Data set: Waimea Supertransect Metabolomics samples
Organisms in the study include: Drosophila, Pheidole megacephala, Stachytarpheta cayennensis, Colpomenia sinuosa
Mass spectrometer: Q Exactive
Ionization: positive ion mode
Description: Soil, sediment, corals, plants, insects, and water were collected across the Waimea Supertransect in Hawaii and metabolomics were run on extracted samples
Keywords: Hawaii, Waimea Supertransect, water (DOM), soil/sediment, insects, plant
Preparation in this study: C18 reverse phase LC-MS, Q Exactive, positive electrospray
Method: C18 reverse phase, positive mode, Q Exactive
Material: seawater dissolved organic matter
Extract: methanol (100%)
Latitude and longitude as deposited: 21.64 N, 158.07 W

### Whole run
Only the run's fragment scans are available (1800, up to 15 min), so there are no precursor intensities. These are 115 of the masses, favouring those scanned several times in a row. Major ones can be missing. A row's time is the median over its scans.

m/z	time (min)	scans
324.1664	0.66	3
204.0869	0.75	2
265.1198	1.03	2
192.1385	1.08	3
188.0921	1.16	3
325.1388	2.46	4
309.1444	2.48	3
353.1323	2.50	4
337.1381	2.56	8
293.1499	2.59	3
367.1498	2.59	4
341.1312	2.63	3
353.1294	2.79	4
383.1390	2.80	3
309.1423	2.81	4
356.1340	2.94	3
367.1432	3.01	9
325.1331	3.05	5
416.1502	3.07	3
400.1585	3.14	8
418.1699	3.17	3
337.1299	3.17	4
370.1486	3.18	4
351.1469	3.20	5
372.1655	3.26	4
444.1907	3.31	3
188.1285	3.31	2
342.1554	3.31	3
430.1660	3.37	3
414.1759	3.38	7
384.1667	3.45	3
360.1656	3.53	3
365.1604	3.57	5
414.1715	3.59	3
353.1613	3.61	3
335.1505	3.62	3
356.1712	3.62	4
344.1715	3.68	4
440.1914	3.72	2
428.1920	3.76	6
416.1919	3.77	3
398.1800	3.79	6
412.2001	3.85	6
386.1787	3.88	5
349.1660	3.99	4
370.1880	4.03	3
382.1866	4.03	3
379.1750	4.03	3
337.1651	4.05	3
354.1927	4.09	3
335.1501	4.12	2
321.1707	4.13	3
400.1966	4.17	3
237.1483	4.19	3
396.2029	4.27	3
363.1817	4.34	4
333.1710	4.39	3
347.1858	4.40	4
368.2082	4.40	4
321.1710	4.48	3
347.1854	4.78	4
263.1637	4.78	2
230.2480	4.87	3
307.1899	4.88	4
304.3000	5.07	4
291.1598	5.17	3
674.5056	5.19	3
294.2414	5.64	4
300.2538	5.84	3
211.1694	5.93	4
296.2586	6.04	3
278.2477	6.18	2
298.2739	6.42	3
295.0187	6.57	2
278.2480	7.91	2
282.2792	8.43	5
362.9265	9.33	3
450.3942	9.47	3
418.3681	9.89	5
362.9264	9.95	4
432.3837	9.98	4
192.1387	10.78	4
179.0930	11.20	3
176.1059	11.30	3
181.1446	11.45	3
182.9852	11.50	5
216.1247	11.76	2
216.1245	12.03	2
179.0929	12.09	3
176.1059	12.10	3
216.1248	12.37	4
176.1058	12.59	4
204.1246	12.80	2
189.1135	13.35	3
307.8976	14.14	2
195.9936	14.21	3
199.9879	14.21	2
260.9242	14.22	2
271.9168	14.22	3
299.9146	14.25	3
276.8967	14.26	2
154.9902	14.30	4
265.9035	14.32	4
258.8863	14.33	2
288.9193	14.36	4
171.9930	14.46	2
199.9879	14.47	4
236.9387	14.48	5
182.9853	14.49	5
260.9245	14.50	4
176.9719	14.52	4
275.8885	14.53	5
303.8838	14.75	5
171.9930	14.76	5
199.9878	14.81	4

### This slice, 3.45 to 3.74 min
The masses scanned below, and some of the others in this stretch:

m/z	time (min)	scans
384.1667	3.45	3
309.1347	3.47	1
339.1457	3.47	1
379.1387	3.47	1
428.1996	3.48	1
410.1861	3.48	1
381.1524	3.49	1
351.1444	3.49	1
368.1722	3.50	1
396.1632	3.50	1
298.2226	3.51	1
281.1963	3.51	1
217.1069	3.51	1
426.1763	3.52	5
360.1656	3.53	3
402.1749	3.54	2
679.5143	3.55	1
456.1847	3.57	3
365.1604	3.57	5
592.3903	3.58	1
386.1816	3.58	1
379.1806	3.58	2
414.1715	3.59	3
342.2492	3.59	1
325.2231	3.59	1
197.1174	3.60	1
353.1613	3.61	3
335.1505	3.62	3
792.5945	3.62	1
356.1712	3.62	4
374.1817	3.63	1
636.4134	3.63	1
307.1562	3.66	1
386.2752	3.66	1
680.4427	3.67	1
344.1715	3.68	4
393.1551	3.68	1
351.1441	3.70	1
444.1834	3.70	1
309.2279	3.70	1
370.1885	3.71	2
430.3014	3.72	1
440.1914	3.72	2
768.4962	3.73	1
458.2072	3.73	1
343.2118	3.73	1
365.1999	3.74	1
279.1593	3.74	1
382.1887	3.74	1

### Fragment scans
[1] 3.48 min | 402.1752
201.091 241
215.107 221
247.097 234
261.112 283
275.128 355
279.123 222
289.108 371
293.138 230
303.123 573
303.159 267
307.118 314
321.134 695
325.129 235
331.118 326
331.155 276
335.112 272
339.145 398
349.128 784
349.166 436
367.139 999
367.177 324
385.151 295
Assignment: Assigned product ions: 367.139 C18H23O8+, 349.128 C18H21O7+, 321.134 C17H21O6+, 303.123 C17H19O5+. Ion C18H28NO9+, likely [M+NH4]+ of C18H24O9; structure open. (p = 0.97)

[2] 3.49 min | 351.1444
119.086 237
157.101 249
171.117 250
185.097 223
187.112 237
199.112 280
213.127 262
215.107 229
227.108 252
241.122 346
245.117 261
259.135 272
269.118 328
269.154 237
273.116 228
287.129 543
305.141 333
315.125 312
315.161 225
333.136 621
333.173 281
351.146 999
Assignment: Assigned ions: 333.136 C18H21O6+, 287.129 C17H19O4+. Ion formula C18H23O7+; adduct and structure open. (p = 1.00)

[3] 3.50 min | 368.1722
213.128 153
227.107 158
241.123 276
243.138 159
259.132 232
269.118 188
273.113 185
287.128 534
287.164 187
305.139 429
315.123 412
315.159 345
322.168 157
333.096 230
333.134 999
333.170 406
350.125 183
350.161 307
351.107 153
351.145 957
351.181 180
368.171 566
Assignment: Peaks explained: 351.145 C18H23O7+, 333.134 C18H21O6+, 287.128 C17H19O4+. Ion formula C18H26NO7+; adduct and structure open. (p = 1.00)

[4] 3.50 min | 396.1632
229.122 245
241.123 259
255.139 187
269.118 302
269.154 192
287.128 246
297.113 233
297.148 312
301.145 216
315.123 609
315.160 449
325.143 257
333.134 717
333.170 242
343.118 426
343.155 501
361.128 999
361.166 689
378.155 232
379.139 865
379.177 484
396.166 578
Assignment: Assigned ions: 379.139 C19H23O8+, 361.128 C19H21O7+, 333.134 C18H21O6+, 315.123 C18H19O5+. Ion formula C19H26NO8+; adduct and structure open. (p = 0.99)

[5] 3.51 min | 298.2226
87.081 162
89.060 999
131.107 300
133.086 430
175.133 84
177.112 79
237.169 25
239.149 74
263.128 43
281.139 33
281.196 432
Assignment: Fragments: 281.196 C13H29O6+, 133.086 C6H13O3+, 89.060 C4H9O2+. Ion C13H32NO6+, likely [M+NH4]+ of C13H28O6; structure open. (p = 0.99).
Ranked candidates for C13H28O6 [M+NH4]+:
  2-[2-[2-[2-(2-propoxyethoxy)ethoxy]ethoxy]ethoxy]ethanol, CCCOCCOCCOCCOCCOCCO: 0.46
  other: 0.54

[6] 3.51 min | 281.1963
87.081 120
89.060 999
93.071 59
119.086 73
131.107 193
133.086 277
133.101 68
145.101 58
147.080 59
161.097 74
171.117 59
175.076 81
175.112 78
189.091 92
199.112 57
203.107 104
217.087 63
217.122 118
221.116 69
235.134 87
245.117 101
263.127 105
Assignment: Comes out with scan 5, and together they fit one molecule, C13H28O6, as [M+NH4]+ there and [M+H]+ here. So this ion is probably C13H29O6+.
Ranked candidates for C13H28O6 [M+H]+:
  2-[2-[2-[2-(2-propoxyethoxy)ethoxy]ethoxy]ethoxy]ethanol, CCCOCCOCCOCCOCCOCCO: 0.20
  other: 0.80

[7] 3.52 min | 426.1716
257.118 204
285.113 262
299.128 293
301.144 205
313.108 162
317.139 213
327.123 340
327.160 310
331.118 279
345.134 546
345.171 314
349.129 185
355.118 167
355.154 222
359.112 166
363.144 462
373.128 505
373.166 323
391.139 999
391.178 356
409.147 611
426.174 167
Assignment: Losses from the precursor: NH3 to 409.147. Tentative formulas, best first: C24H28NO4S+, score 0.09. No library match.

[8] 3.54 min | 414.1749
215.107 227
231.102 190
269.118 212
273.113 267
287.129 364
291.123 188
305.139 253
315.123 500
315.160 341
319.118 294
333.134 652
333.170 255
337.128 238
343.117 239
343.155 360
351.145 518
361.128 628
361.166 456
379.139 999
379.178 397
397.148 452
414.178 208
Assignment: Peaks explained: 379.139 C19H23O8+, 361.128 C19H21O7+, 333.134 C18H21O6+. Ion C19H28NO9+, likely [M+NH4]+ of C19H24O9; structure open. (p = 0.98)

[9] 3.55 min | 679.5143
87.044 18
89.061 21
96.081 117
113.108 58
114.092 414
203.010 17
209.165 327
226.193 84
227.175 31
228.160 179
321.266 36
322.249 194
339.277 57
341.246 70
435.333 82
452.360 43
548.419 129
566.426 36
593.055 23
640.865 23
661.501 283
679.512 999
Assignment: Fragment formulas: 209.165 C12H21N2O+, 114.092 C6H12NO+. Ion formula C36H67N6O6+; adduct and structure open. (p = 0.90) Class: Lactams.

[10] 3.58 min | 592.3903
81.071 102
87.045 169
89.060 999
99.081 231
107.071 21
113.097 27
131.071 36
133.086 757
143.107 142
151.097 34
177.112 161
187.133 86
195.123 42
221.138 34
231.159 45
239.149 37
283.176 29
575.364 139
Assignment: Fragment formulas: 575.364 C26H55O13+, 177.112 C8H17O4+, 133.086 C6H13O3+, 131.071 C6H11O3+, 89.060 C4H9O2+, 87.045 C4H7O2+. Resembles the [M+NH4]+ spectrum of dodecaethylene glycol (OCCOCCOCCOCCOCCOCCOCCOCCOCCOCCOCCOCCO, m/z 564.3590); the precursor differs by +C2H4. That gives C26H54O13 ([M+NH4]+). The link is tentative.

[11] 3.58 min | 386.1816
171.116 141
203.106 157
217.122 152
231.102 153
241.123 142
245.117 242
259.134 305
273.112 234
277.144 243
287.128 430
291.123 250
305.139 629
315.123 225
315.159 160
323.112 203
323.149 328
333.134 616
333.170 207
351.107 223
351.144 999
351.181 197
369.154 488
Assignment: Ion C18H28NO8+, likely [M+NH4]+ of C18H24O8; structure open. (p = 0.98)

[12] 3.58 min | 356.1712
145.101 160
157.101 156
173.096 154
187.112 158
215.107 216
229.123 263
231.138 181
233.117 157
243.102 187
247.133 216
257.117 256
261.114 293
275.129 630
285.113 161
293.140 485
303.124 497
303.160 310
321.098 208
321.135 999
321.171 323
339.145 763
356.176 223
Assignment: Assigned ions: 339.145 C17H23O7+, 321.135 C17H21O6+. Ion C17H26NO7+, likely [M+NH4]+ of C17H22O7; structure open. (p = 0.98)

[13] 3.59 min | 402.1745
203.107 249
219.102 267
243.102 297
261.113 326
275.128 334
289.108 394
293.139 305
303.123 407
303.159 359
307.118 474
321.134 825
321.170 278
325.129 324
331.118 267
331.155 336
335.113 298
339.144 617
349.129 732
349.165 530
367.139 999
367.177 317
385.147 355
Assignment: Fragments: 367.139 C18H23O8+, 349.129 C18H21O7+, 339.144 C17H23O7+, 321.134 C17H21O6+. Ion C18H28NO9+, likely [M+NH4]+ of C18H24O9; structure open. (p = 0.97)

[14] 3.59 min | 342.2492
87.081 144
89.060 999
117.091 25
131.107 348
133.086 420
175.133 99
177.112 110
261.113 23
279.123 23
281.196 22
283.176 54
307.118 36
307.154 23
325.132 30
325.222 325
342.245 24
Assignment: Losses from the precursor: NH3 to 325.222. Assigned product ions: 325.222 C15H33O7+, 177.112 C8H17O4+, 133.086 C6H13O3+, 131.107 C7H15O2+, 89.060 C4H9O2+, 87.081 C5H11O+. [M+NH4]+ of C15H32O7; best candidate, uncertain: CCCOCCOCCOCCOCCOCCOCCO. (p = 0.64).
Ranked candidates for C15H32O7 [M+NH4]+:
  CCCOCCOCCOCCOCCOCCOCCO: 0.64
  other: 0.36

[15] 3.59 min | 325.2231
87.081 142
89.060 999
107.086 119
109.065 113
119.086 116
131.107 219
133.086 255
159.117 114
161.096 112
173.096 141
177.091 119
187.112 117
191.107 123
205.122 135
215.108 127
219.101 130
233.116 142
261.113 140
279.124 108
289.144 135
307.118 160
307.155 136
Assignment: Appears at about the same time as scan 14, and together they fit one molecule, C15H32O7, as [M+NH4]+ there and [M+H]+ here. That would make the ion C15H33O7+.

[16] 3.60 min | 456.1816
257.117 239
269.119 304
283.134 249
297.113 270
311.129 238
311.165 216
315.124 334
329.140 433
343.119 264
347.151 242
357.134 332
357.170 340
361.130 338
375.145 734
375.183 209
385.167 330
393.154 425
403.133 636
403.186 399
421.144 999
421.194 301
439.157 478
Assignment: Likely metal adduct ion. (p = 0.55)

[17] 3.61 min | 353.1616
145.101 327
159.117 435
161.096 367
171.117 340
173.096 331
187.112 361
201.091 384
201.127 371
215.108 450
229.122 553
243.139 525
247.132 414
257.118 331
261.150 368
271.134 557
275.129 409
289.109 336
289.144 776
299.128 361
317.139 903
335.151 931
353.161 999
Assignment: Assigned ions: 335.151 C18H23O6+, 317.139 C18H21O5+, 289.144 C17H21O4+, 271.134 C17H19O3+. Ion C18H25O7+, likely [M+H]+ of C18H24O7; structure open. (p = 0.93)

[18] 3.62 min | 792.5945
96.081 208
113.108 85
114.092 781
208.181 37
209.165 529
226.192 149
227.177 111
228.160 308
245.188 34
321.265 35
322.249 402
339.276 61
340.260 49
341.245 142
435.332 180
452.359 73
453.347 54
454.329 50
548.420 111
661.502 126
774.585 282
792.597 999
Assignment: Losses from the precursor: H2O to 774.585. Low-mass fragments fit 113.108 C6H13N2+, 96.081 C6H10N+. No formula scored well. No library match.

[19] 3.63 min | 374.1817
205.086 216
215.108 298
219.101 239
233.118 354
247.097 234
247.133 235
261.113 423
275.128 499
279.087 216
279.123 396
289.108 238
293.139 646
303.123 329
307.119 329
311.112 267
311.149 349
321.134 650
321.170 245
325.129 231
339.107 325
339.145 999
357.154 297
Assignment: Fragment formulas: 339.145 C17H23O7+, 321.134 C17H21O6+, 293.139 C16H21O5+, 275.128 C16H19O4+. Ion C17H28NO8+, likely [M+NH4]+ of C17H24O8; structure open. (p = 0.98)

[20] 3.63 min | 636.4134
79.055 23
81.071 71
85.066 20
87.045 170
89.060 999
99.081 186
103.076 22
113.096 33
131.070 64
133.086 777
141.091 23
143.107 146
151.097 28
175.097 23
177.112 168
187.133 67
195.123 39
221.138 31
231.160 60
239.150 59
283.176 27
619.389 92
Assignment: Peaks explained: 133.086 C6H13O3+, 89.060 C4H9O2+. Ion C28H62NO14+, likely [M+NH4]+ of C28H58O14; structure open. (p = 0.99)

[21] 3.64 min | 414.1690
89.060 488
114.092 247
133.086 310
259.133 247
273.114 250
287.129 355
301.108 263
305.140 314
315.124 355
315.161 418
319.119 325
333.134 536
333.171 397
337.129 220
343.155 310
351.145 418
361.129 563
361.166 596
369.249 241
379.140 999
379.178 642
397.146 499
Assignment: Likely metal adduct ion. (p = 0.67)

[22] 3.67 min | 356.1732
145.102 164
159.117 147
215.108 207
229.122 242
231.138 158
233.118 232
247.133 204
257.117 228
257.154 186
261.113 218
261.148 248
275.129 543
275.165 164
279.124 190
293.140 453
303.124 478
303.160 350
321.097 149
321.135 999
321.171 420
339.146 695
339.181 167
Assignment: Peaks explained: 339.146 C17H23O7+, 321.135 C17H21O6+. Ion C17H26NO7+, likely [M+NH4]+ of C17H22O7; structure open. (p = 0.99)

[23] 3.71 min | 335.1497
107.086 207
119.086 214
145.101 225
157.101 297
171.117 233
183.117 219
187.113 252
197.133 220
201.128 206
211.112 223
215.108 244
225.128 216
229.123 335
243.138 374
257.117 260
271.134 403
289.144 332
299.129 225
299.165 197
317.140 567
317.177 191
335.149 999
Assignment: Appears at about the same time as scan 17, and the two masses fit one molecule, C18H24O7, as [M+H]+ there and [M+H-H2O]+ here. So this ion is probably C18H23O6+.

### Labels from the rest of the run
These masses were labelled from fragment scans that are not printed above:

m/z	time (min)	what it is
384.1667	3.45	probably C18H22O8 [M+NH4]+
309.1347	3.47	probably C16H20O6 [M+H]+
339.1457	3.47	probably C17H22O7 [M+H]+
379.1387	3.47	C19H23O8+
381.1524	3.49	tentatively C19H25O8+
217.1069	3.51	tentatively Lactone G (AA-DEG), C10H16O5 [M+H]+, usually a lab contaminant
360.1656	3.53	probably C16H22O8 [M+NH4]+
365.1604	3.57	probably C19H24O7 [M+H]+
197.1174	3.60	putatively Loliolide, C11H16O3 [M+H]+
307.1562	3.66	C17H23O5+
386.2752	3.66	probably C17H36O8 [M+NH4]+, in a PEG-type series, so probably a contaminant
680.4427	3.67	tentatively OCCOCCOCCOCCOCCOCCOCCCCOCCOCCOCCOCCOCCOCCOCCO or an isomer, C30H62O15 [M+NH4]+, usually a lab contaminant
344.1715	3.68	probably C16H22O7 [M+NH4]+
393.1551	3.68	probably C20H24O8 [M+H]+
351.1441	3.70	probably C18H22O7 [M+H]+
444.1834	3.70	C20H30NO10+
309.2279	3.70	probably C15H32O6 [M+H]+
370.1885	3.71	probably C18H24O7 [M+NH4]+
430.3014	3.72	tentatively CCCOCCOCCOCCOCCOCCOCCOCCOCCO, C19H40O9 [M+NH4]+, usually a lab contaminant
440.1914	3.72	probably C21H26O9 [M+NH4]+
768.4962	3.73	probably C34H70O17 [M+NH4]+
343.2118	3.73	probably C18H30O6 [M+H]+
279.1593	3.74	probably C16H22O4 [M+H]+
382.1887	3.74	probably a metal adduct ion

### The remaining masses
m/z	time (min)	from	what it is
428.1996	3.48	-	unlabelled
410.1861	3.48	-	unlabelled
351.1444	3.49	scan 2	C18H23O7+
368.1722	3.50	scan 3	C18H26NO7+
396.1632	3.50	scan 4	C19H26NO8+
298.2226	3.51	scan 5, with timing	probably [M+NH4]+ of the molecule that gives 281.1963 (C13H28O6)
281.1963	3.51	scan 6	probably C13H28O6 [M+H]+
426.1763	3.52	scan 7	unlabelled
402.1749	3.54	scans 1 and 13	probably C18H24O9 [M+NH4]+
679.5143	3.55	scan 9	C36H67N6O6+
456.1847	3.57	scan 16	probably a metal adduct ion
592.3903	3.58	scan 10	probably C26H54O13 [M+NH4]+
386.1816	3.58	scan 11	probably C18H24O8 [M+NH4]+
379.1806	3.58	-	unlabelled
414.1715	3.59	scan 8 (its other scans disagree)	probably C19H24O9 [M+NH4]+
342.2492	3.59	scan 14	tentatively CCCOCCOCCOCCOCCOCCOCCO, C15H32O7 [M+NH4]+, usually a lab contaminant
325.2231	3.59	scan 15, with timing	probably [M+H]+ of the molecule that gives 342.2492 (tentatively CCCOCCOCCOCCOCCOCCOCCO), usually a lab contaminant
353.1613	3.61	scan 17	probably C18H24O7 [M+H]+
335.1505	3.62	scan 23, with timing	probably [M+H-H2O]+ of the molecule that gives 353.1613 (C18H24O7)
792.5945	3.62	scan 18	unlabelled
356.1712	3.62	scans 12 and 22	probably C17H22O7 [M+NH4]+
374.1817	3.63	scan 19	probably C17H24O8 [M+NH4]+
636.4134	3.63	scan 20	probably C28H58O14 [M+NH4]+
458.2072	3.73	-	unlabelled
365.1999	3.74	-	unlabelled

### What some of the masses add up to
- At 3.51 min, 2 masses probably come from one molecule, C13H28O6: 281.1963 [M+H]+ and 298.2226 [M+NH4]+.
- At 3.59 min, 2 masses probably come from one molecule, tentatively CCCOCCOCCOCCOCCOCCOCCO (C15H32O7), usually a lab contaminant: 342.2492 [M+NH4]+ and 325.2231 [M+H]+.
- At 3.61 min, 2 masses probably come from one molecule, C18H24O7: 353.1613 [M+H]+ and 335.1505 [M+H-H2O]+.